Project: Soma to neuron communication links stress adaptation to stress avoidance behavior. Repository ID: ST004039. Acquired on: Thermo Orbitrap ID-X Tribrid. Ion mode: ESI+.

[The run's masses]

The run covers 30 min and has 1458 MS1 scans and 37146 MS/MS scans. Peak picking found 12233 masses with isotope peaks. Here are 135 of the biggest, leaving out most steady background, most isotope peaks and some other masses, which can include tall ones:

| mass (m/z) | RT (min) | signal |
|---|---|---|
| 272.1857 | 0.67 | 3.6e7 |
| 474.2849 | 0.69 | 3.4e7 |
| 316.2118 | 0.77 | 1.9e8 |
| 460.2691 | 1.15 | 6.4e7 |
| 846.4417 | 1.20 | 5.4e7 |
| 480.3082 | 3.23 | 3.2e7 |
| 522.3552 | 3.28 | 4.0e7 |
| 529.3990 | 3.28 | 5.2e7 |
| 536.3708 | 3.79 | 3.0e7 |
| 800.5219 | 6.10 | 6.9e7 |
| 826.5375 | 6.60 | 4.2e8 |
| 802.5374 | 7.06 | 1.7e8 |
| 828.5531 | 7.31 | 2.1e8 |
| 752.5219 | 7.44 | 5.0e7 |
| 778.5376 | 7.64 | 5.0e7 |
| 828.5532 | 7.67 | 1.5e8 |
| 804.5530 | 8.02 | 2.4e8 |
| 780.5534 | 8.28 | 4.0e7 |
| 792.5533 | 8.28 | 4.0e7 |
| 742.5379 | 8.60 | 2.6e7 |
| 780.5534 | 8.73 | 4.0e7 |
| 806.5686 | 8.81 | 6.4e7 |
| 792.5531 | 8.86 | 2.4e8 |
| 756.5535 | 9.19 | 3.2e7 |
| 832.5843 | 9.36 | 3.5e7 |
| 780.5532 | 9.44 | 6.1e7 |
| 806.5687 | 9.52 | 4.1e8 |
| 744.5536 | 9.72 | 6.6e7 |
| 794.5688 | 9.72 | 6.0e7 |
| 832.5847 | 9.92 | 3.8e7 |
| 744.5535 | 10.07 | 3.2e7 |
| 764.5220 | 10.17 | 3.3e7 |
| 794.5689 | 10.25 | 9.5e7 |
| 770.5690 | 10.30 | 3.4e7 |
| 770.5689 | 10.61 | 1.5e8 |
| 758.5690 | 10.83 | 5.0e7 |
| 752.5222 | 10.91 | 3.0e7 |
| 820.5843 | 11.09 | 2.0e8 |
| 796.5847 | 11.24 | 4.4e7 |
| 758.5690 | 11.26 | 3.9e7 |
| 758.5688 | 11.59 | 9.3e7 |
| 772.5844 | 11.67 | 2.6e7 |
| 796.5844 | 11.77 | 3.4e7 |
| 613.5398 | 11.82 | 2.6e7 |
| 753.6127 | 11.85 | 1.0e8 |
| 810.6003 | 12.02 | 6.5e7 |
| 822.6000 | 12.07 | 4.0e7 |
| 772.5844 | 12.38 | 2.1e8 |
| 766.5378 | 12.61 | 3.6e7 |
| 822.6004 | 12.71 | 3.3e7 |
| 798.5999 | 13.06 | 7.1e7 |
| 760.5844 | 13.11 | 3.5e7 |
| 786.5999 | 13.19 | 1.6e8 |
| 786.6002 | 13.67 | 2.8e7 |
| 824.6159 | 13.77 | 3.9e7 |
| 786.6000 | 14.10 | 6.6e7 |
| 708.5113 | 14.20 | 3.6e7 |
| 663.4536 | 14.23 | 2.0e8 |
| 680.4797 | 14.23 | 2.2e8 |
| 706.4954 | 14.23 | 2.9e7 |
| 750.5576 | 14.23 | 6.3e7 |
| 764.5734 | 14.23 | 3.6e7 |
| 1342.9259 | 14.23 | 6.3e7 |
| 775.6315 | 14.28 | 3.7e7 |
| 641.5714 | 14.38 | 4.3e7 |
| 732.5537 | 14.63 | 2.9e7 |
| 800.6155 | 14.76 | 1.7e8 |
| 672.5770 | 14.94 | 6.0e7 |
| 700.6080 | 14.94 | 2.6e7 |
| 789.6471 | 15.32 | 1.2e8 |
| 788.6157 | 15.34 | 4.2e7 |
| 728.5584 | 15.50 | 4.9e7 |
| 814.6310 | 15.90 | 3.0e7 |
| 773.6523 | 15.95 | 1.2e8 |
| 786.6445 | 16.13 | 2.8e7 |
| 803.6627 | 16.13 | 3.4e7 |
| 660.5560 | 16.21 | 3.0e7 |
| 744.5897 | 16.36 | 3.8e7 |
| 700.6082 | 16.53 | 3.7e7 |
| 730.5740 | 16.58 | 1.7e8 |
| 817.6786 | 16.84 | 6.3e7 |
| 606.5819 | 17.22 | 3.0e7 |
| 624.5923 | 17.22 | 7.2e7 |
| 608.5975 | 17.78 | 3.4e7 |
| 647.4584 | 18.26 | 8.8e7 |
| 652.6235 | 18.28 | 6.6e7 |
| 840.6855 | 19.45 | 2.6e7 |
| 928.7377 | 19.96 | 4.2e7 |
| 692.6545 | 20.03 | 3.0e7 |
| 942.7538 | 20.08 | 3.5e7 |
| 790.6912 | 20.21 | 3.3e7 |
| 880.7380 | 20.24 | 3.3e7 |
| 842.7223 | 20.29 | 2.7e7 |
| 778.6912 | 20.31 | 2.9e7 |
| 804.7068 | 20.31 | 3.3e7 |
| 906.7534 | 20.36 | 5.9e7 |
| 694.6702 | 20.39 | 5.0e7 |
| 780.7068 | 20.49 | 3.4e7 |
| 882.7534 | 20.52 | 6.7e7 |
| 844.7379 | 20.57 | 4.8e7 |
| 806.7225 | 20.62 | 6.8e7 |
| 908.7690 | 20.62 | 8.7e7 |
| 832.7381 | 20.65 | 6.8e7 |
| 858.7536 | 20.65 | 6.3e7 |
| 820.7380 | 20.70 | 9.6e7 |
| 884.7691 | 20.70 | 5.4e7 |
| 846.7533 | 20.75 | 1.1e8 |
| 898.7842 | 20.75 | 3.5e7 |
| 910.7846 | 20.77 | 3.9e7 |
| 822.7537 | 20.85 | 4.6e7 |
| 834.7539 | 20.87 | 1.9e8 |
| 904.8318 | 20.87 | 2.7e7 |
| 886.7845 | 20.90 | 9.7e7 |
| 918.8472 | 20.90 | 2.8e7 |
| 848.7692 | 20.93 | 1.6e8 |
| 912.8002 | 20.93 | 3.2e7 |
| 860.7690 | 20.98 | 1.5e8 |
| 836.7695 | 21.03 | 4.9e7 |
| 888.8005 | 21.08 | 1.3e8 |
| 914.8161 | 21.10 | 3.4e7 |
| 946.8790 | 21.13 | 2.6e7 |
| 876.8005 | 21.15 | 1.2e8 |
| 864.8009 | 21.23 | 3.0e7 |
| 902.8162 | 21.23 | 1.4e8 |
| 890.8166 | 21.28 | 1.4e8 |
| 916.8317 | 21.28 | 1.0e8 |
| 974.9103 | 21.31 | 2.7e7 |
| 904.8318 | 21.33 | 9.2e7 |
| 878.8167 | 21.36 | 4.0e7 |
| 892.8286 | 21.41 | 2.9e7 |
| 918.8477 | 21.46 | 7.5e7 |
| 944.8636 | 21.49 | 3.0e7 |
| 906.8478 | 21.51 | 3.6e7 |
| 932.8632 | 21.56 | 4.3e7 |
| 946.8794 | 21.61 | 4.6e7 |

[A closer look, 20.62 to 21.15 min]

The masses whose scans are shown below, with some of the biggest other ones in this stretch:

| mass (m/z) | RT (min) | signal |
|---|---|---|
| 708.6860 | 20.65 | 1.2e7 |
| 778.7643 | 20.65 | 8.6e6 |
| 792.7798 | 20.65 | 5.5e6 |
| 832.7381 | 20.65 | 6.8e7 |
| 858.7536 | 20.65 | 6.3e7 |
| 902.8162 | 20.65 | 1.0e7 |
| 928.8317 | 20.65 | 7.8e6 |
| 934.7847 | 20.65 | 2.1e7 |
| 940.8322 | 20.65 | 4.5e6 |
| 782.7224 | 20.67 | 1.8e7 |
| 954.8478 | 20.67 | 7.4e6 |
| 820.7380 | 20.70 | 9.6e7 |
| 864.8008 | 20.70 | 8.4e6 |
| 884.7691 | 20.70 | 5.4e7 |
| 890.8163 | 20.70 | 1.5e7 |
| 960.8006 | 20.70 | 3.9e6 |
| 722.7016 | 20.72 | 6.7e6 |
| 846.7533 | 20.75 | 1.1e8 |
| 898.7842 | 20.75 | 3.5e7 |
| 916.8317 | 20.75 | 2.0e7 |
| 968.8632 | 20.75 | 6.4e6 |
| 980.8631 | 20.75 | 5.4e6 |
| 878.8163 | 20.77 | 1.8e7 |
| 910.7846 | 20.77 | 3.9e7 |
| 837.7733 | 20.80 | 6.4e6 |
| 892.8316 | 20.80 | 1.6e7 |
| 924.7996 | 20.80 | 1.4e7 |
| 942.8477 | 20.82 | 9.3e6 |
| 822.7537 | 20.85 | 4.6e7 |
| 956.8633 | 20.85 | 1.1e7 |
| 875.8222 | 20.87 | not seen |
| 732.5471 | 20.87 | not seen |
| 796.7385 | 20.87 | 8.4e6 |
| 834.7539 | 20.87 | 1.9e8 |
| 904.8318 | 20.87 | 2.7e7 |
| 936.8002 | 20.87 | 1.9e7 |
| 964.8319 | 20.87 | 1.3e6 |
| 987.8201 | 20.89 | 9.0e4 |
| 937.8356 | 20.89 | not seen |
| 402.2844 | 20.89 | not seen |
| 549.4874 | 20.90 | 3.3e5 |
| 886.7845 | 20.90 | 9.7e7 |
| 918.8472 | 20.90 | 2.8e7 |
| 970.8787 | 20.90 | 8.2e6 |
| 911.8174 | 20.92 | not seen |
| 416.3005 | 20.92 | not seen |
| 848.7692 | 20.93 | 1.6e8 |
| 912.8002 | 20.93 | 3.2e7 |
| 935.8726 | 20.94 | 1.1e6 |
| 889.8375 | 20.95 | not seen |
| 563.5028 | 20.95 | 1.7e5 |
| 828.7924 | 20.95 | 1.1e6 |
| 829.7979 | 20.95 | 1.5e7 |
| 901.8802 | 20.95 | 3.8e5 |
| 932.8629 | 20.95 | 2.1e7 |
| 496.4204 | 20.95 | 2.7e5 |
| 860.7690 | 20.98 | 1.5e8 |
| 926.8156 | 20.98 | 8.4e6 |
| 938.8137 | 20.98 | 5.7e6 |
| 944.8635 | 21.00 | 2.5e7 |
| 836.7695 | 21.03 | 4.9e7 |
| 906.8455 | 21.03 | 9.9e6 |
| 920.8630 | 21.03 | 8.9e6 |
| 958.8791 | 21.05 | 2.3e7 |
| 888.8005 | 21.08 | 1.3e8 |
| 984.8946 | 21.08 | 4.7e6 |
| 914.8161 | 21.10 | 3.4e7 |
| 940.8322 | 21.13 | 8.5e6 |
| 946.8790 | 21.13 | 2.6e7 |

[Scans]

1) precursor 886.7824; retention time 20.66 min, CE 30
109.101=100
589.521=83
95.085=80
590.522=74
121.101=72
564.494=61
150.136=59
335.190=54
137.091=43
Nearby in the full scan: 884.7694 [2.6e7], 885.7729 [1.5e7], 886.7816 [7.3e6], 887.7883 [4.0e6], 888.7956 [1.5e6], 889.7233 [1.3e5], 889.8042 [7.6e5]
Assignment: Ion formula probably C56H104NO6+. A better scan would help confirm this.

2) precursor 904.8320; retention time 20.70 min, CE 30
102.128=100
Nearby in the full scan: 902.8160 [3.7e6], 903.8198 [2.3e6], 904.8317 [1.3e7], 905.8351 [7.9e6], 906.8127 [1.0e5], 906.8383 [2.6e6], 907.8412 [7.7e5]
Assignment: Ion formula probably C57H110NO6+. Confidence 0.78.

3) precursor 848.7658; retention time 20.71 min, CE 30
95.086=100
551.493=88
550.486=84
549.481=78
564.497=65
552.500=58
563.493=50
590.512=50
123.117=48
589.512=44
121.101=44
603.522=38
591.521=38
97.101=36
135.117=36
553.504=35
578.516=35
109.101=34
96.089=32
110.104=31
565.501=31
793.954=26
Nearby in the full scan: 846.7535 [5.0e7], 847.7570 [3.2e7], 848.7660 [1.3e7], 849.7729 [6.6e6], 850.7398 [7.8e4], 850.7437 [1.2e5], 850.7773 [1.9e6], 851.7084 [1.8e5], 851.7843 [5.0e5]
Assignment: The ion is C53H102NO6+.

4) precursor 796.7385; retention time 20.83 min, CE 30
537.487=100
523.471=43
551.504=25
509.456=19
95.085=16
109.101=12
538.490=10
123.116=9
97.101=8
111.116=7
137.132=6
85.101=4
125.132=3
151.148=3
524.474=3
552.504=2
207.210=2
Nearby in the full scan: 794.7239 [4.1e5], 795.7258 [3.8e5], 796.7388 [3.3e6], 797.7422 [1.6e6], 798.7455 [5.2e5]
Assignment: triacylglycerol; TG 46:0; C49H94O6; [M+NH4]+. Sum composition; the individual chains are not resolved.
Assigned peaks: 85.101: C6H13+; 95.085: C7H11+; 97.101: C7H13+; 109.101: C8H13+; 111.116: C8H15+; 123.116: C9H15+; 137.132: C10H17+; 509.456: C32H61O4+; 523.471: C33H63O4+; 537.487: C34H65O4+; 551.504: C35H67O4+

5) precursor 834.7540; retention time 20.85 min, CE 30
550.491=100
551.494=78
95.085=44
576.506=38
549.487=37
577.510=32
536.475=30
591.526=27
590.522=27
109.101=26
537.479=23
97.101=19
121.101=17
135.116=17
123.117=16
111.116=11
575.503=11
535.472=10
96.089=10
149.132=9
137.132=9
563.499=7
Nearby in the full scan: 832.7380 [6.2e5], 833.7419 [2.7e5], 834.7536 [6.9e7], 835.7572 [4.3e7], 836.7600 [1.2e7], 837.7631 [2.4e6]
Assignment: triacylglycerol; TG 49:2; C52H96O6; [M+NH4]+. Sum composition; the individual chains are not resolved.
Assigned peaks: 95.085: C7H11+; 97.101: C7H13+; 109.101: C8H13+; 111.116: C8H15+; 121.101: C9H13+; 123.117: C9H15+; 135.116: C10H15+; 137.132: C10H17+; 149.132: C11H17+; 535.472: C34H63O4+; 549.487: C35H65O4+; 575.503: C37H67O4+

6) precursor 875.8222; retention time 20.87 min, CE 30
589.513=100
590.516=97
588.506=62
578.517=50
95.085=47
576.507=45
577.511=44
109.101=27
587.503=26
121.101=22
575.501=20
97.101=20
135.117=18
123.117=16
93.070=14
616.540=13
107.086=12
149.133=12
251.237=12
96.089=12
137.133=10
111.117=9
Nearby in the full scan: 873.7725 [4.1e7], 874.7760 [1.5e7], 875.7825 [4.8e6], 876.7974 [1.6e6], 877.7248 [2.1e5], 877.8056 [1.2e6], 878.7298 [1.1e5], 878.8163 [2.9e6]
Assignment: Ion formula probably C56H108NO5+. The selected precursor is its M+1 isotope peak.

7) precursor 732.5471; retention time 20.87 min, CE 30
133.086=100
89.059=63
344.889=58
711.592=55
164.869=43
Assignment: Ion C36H78NO13+, likely [M+NH4]+ of C36H74O13; structure open. Confidence 0.72.
Candidates for C36H74O13 [M+NH4]+, with the chance of each: CCCCCCCCCCCCOCCOCCOCCOCCOCCOCCOCCOCCOCCOCCOCCOCCO, p=0.26; CCCCCCCCOCCOCCOCCOCCOCCOCCOCCOCCOCCOCCOCCOCCOCCCC, p=0.03; other, p=0.71
Assigned peaks: 89.059: C4H9O2+; 133.086: C6H13O3+

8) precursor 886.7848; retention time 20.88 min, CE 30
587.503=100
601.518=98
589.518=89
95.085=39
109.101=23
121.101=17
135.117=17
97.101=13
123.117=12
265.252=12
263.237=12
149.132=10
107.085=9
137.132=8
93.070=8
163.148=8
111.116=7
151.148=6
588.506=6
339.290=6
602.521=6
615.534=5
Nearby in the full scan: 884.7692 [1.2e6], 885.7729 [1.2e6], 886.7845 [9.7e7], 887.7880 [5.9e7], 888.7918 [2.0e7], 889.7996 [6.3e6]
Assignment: [M+NH4]+ of TG 53:4, C56H100O6 (rule-based lipid annotation).
Assigned peaks: 93.070: C7H9+; 95.085: C7H11+; 97.101: C7H13+; 107.085: C8H11+; 109.101: C8H13+; 111.116: C8H15+; 121.101: C9H13+; 123.117: C9H15+; 135.117: C10H15+; 137.132: C10H17+; 149.132: C11H17+; 151.148: C11H19+; 163.148: C12H19+; 263.237: C18H31O+; 265.252: C18H33O+; 587.503: C38H67O4+; 589.518: C38H69O4+; 601.518: C39H69O4+; 615.534: C40H71O4+

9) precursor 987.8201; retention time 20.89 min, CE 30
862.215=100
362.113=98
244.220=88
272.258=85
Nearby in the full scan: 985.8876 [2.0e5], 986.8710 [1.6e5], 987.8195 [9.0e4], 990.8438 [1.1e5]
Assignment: Ion formula probably C64H108NO6+. The selected precursor is its M+1 isotope peak.

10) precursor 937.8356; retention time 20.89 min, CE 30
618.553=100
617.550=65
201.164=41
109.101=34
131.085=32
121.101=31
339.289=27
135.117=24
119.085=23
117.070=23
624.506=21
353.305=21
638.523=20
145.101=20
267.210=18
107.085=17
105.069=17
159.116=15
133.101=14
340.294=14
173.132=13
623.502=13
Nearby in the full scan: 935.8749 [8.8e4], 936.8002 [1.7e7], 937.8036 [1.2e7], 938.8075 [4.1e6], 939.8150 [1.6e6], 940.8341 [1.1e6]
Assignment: By mass alone: 173.132 C13H17+, 159.116 C12H15+, 145.101 C11H13+, 135.117 C10H15+, 133.101 C10H13+, 131.085 C10H11+, 121.101 C9H13+, 119.085 C9H11+, 117.070 C9H9+, 109.101 C8H13+, 107.085 C8H11+, 105.069 C8H9+. No confident formula. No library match.

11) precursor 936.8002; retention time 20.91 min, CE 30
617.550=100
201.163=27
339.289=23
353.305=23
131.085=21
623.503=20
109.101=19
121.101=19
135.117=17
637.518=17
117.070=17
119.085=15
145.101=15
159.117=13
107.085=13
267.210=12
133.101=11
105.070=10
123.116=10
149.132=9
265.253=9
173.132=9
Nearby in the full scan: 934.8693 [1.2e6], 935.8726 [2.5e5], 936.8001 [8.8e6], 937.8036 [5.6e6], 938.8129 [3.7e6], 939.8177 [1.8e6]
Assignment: [M+NH4]+ of TG 57:7, C60H102O6 (rule-based lipid annotation).
Assigned peaks: 105.070: C8H9+; 107.085: C8H11+; 109.101: C8H13+; 117.070: C9H9+; 119.085: C9H11+; 121.101: C9H13+; 123.116: C9H15+; 131.085: C10H11+; 133.101: C10H13+; 135.117: C10H15+; 145.101: C11H13+; 149.132: C11H17+; 159.117: C12H15+; 173.132: C13H17+; 201.163: C15H21+; 265.253: C18H33O+; 267.210: C20H27+; 339.289: C21H39O3+; 353.305: C22H41O3+; 617.550: C40H73O4+; 623.503: C41H67O4+; 637.518: C42H69O4+

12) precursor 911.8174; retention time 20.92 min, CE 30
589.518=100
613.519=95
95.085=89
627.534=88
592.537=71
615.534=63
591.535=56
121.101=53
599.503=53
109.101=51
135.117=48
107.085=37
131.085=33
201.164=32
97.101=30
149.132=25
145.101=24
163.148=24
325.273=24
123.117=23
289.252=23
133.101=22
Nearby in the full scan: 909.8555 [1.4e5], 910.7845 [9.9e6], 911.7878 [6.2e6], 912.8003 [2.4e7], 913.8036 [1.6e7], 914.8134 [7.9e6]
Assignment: By mass alone: 163.148 C12H19+, 149.132 C11H17+, 145.101 C11H13+, 135.117 C10H15+, 133.101 C10H13+, 131.085 C10H11+, 123.117 C9H15+, 121.101 C9H13+, 109.101 C8H13+, 107.085 C8H11+, 97.101 C7H13+, 95.085 C7H11+. No confident formula. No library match.

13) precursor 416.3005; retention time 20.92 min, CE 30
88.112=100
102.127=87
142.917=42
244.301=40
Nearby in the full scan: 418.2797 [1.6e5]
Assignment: Ion formula probably C22H42NO6+. Confidence 0.54.
Assigned peaks: 88.112: C5H14N+; 102.127: C6H16N+

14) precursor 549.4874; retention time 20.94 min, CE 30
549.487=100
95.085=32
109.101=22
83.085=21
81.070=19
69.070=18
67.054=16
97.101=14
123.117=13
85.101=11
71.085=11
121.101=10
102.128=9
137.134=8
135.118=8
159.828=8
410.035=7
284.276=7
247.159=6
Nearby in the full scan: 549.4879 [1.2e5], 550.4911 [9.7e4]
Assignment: Appears at about the same time as scan 5, which has this ion among its fragments, so it may be a piece formed before the scan. Without that clue: The ion is C35H65O4+. Confidence 1.00. Class: Glycerolipids.
Assigned peaks: 67.054: C5H7+; 69.070: C5H9+; 71.085: C5H11+; 81.070: C6H9+; 83.085: C6H11+; 85.101: C6H13+; 95.085: C7H11+; 97.101: C7H13+; 109.101: C8H13+; 121.101: C9H13+; 123.117: C9H15+; 549.487: C35H65O4+ (precursor)

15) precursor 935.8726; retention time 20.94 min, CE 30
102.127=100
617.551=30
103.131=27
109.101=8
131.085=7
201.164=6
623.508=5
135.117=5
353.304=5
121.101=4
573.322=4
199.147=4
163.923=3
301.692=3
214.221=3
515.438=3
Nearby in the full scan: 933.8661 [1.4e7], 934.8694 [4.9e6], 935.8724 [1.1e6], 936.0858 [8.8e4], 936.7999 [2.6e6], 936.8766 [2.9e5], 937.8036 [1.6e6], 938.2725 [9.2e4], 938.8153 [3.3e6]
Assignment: The ion is C58H115N2O6+. Another ion of the same compound would help confirm this. Confidence 0.92.
Assigned peaks: 102.127: C6H16N+; 109.101: C8H13+; 121.101: C9H13+; 131.085: C10H11+; 135.117: C10H15+; 201.164: C15H21+; 353.304: C22H41O3+

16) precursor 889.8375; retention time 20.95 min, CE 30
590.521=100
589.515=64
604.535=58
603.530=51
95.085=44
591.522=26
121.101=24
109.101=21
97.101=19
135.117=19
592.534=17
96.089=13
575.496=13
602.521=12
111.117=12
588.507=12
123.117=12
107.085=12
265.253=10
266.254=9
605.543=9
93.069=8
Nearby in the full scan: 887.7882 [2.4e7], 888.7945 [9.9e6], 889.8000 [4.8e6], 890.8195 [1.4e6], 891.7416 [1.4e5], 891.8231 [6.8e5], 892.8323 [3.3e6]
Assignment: By mass alone: 123.117 C9H15+, 121.101 C9H13+, 109.101 C8H13+, 107.085 C8H11+, 97.101 C7H13+, 95.085 C7H11+, 93.069 C7H9+. No confident formula. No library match.

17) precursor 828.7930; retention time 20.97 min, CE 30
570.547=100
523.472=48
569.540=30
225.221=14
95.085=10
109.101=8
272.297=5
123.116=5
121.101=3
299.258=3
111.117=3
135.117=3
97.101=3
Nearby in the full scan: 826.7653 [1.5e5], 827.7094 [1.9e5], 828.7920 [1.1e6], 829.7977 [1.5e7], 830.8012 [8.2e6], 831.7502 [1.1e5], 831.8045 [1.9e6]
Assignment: By mass alone: 123.116 C9H15+, 109.101 C8H13+, 95.085 C7H11+. No confident formula. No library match.

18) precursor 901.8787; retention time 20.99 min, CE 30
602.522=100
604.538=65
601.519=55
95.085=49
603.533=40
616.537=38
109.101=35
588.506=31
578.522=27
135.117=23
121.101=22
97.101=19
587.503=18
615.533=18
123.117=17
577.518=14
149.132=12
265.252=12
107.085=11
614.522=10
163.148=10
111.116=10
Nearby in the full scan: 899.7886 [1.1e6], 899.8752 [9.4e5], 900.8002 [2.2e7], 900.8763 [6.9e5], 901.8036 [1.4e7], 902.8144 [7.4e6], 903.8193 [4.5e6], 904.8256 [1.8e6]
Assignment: By mass alone: 163.148 C12H19+, 149.132 C11H17+, 135.117 C10H15+, 123.117 C9H15+, 121.101 C9H13+, 111.116 C8H15+, 109.101 C8H13+, 107.085 C8H11+, 97.101 C7H13+, 95.085 C7H11+. No confident formula. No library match. The spectrum may be mixed.

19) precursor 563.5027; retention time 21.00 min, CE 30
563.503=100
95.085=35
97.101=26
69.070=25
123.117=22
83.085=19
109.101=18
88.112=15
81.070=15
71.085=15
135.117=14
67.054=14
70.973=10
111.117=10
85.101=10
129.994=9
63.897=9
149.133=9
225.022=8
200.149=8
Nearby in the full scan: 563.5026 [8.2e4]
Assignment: By mass alone: 135.117 C10H15+, 123.117 C9H15+, 109.101 C8H13+, 97.101 C7H13+, 95.085 C7H11+, 88.112 C5H14N+, 85.101 C6H13+, 83.085 C6H11+, 81.070 C6H9+, 71.085 C5H11+, 69.070 C5H9+, 67.054 C5H7+. No confident formula. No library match.

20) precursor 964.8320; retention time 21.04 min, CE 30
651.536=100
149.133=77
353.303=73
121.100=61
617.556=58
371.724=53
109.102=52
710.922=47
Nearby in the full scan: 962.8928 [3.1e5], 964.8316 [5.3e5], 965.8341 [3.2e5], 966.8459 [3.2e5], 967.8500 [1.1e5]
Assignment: The ion is C62H110NO6+.

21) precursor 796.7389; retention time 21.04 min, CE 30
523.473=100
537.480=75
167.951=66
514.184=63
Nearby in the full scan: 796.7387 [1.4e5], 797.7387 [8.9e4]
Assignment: The ion is C49H98NO6+.

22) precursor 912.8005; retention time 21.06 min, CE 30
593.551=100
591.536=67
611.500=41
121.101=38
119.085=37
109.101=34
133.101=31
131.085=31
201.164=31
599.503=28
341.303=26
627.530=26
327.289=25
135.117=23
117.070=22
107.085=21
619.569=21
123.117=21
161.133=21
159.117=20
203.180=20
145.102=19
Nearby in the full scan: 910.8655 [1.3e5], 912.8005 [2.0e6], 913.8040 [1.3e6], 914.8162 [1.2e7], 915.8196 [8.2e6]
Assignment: The ion is C58H106NO6+. Confidence 0.99. Class: Glycerolipids.
Assigned peaks: 107.085: C8H11+; 109.101: C8H13+; 117.070: C9H9+; 119.085: C9H11+; 121.101: C9H13+; 123.117: C9H15+; 131.085: C10H11+; 133.101: C10H13+; 135.117: C10H15+; 145.102: C11H13+; 159.117: C12H15+; 161.133: C12H17+; 201.164: C15H21+; 327.289: C20H39O3+; 341.303: C21H41O3+; 591.536: C41H69NO+•; 593.551: C38H73O4+; 599.503: C39H67O4+; 619.569: C43H73NO+•

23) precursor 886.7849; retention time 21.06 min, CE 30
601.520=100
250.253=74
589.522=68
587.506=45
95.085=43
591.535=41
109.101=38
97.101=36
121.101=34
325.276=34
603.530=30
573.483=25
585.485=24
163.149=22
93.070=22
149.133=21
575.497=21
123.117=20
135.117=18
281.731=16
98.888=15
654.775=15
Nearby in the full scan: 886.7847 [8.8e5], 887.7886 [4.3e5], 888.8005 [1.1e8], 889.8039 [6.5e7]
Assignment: The ion is C56H104NO6+.

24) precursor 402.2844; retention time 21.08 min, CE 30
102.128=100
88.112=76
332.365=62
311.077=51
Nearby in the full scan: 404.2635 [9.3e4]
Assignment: Ion formula probably C21H40NO6+. A better scan would help confirm this. Confidence 0.85.
Assigned peaks: 88.112: C5H14N+; 102.128: C6H16N+

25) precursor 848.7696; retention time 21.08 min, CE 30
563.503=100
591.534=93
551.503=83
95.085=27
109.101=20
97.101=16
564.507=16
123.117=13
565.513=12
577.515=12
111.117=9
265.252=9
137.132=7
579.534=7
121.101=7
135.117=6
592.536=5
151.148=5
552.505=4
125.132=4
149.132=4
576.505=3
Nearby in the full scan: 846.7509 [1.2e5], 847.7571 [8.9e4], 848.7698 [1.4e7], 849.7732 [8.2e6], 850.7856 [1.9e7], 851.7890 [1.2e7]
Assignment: Ion C53H102NO6+, likely [M+NH4]+ of C53H98O6; structure open. Confidence 0.99.
Assigned peaks: 95.085: C7H11+; 97.101: C7H13+; 109.101: C8H13+; 111.117: C8H15+; 121.101: C9H13+; 123.117: C9H15+; 135.117: C10H15+; 137.132: C10H17+; 151.148: C11H19+; 265.252: C18H33O+; 551.503: C35H67O4+; 563.503: C36H67O4+; 579.534: C37H71O4+; 591.534: C38H71O4+

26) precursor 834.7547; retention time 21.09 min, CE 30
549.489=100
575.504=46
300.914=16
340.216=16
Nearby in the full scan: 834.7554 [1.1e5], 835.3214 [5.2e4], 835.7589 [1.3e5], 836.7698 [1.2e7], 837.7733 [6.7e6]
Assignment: The ion is C52H100NO6+.

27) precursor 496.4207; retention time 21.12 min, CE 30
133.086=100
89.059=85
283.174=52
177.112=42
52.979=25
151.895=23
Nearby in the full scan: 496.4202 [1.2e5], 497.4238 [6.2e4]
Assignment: Ion C26H58NO7+, likely [M+NH4]+ of C26H54O7; structure open. Confidence 0.89.
Assigned peaks: 283.174: C12H27O7+

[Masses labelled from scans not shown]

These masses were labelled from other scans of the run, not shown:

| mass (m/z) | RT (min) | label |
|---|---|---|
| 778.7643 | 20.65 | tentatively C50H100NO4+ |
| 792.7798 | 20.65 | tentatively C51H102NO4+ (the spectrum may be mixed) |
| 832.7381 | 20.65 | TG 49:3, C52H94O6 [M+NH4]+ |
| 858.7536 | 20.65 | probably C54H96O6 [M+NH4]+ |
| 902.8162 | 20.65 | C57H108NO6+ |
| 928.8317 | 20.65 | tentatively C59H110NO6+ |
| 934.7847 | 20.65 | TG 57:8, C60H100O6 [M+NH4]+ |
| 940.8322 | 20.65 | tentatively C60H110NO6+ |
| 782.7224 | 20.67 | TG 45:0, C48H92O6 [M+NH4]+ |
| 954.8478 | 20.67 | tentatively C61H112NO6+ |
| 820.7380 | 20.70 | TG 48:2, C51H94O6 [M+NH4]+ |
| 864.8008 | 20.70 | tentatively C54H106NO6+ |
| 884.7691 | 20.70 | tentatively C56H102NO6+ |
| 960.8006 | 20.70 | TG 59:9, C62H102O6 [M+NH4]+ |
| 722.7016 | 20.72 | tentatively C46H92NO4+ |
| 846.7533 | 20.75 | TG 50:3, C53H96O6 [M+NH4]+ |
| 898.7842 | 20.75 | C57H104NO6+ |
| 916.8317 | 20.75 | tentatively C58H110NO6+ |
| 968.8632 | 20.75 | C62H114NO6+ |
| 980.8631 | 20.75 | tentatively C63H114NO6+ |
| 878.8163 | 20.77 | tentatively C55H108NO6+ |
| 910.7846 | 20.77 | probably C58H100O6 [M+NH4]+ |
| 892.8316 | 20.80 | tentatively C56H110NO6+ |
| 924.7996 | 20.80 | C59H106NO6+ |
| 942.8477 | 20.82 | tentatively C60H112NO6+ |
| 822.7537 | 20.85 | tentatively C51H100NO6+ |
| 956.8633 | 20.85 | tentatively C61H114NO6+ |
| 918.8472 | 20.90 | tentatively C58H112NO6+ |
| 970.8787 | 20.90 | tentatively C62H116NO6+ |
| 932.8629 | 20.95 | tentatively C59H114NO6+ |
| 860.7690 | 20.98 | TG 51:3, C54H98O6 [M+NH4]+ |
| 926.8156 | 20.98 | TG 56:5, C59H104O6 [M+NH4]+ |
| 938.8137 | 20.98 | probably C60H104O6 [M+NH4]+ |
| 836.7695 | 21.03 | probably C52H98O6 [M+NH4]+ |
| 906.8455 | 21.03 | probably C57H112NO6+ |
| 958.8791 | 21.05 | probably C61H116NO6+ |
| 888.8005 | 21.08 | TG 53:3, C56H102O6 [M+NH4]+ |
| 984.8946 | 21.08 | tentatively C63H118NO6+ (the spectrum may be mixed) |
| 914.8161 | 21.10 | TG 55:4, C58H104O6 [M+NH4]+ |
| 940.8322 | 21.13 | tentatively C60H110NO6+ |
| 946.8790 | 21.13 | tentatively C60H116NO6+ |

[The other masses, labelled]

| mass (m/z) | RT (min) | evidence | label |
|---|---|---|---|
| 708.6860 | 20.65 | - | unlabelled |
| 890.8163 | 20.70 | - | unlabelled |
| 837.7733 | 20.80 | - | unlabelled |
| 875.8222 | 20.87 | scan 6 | perhaps an isotope peak of C56H108NO5+ (not in the survey scan, so doubtful) |
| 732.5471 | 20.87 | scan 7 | probably C36H74O13 [M+NH4]+ (not in the survey scan, so doubtful) |
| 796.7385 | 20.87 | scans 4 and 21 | TG 46:0, C49H94O6 [M+NH4]+ |
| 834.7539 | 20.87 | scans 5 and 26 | TG 49:2, C52H96O6 [M+NH4]+ |
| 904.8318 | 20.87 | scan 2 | tentatively C57H110NO6+ |
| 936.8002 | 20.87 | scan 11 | TG 57:7, C60H102O6 [M+NH4]+ |
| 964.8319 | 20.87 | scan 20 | probably C62H110NO6+ |
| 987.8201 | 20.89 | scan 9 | perhaps an isotope peak of C64H108NO6+ |
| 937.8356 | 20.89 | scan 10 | unlabelled |
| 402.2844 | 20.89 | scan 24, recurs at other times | tentatively C21H40NO6+ (not in the survey scan, so doubtful) (perhaps background, or a peak's tail) |
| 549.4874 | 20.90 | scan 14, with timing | C35H65O4+, probably an in-source fragment of the molecule that gives 834.7539 (TG 49:2) |
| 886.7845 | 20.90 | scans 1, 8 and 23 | TG 53:4, C56H100O6 [M+NH4]+ |
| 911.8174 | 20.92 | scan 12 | unlabelled |
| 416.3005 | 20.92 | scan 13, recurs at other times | tentatively C22H42NO6+ (not in the survey scan, so doubtful) (perhaps background, or a peak's tail) |
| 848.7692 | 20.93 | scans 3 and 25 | probably C53H98O6 [M+NH4]+ |
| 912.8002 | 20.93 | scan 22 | C58H106NO6+ |
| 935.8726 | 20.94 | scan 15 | probably C58H115N2O6+ |
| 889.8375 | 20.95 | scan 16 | unlabelled |
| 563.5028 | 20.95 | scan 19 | unlabelled |
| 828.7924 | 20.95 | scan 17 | unlabelled |
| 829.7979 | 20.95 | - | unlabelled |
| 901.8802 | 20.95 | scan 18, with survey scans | probably an isotope peak of 899.8752 |
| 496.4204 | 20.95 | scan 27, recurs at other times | probably C26H54O7 [M+NH4]+ (perhaps background, or a peak's tail) |
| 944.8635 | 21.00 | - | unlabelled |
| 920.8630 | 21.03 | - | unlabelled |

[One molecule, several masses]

- At 20.87 min, 2 masses probably come from one molecule, TG 49:2 (C52H96O6): 834.7539 [M+NH4]+ and 549.4874 fragment.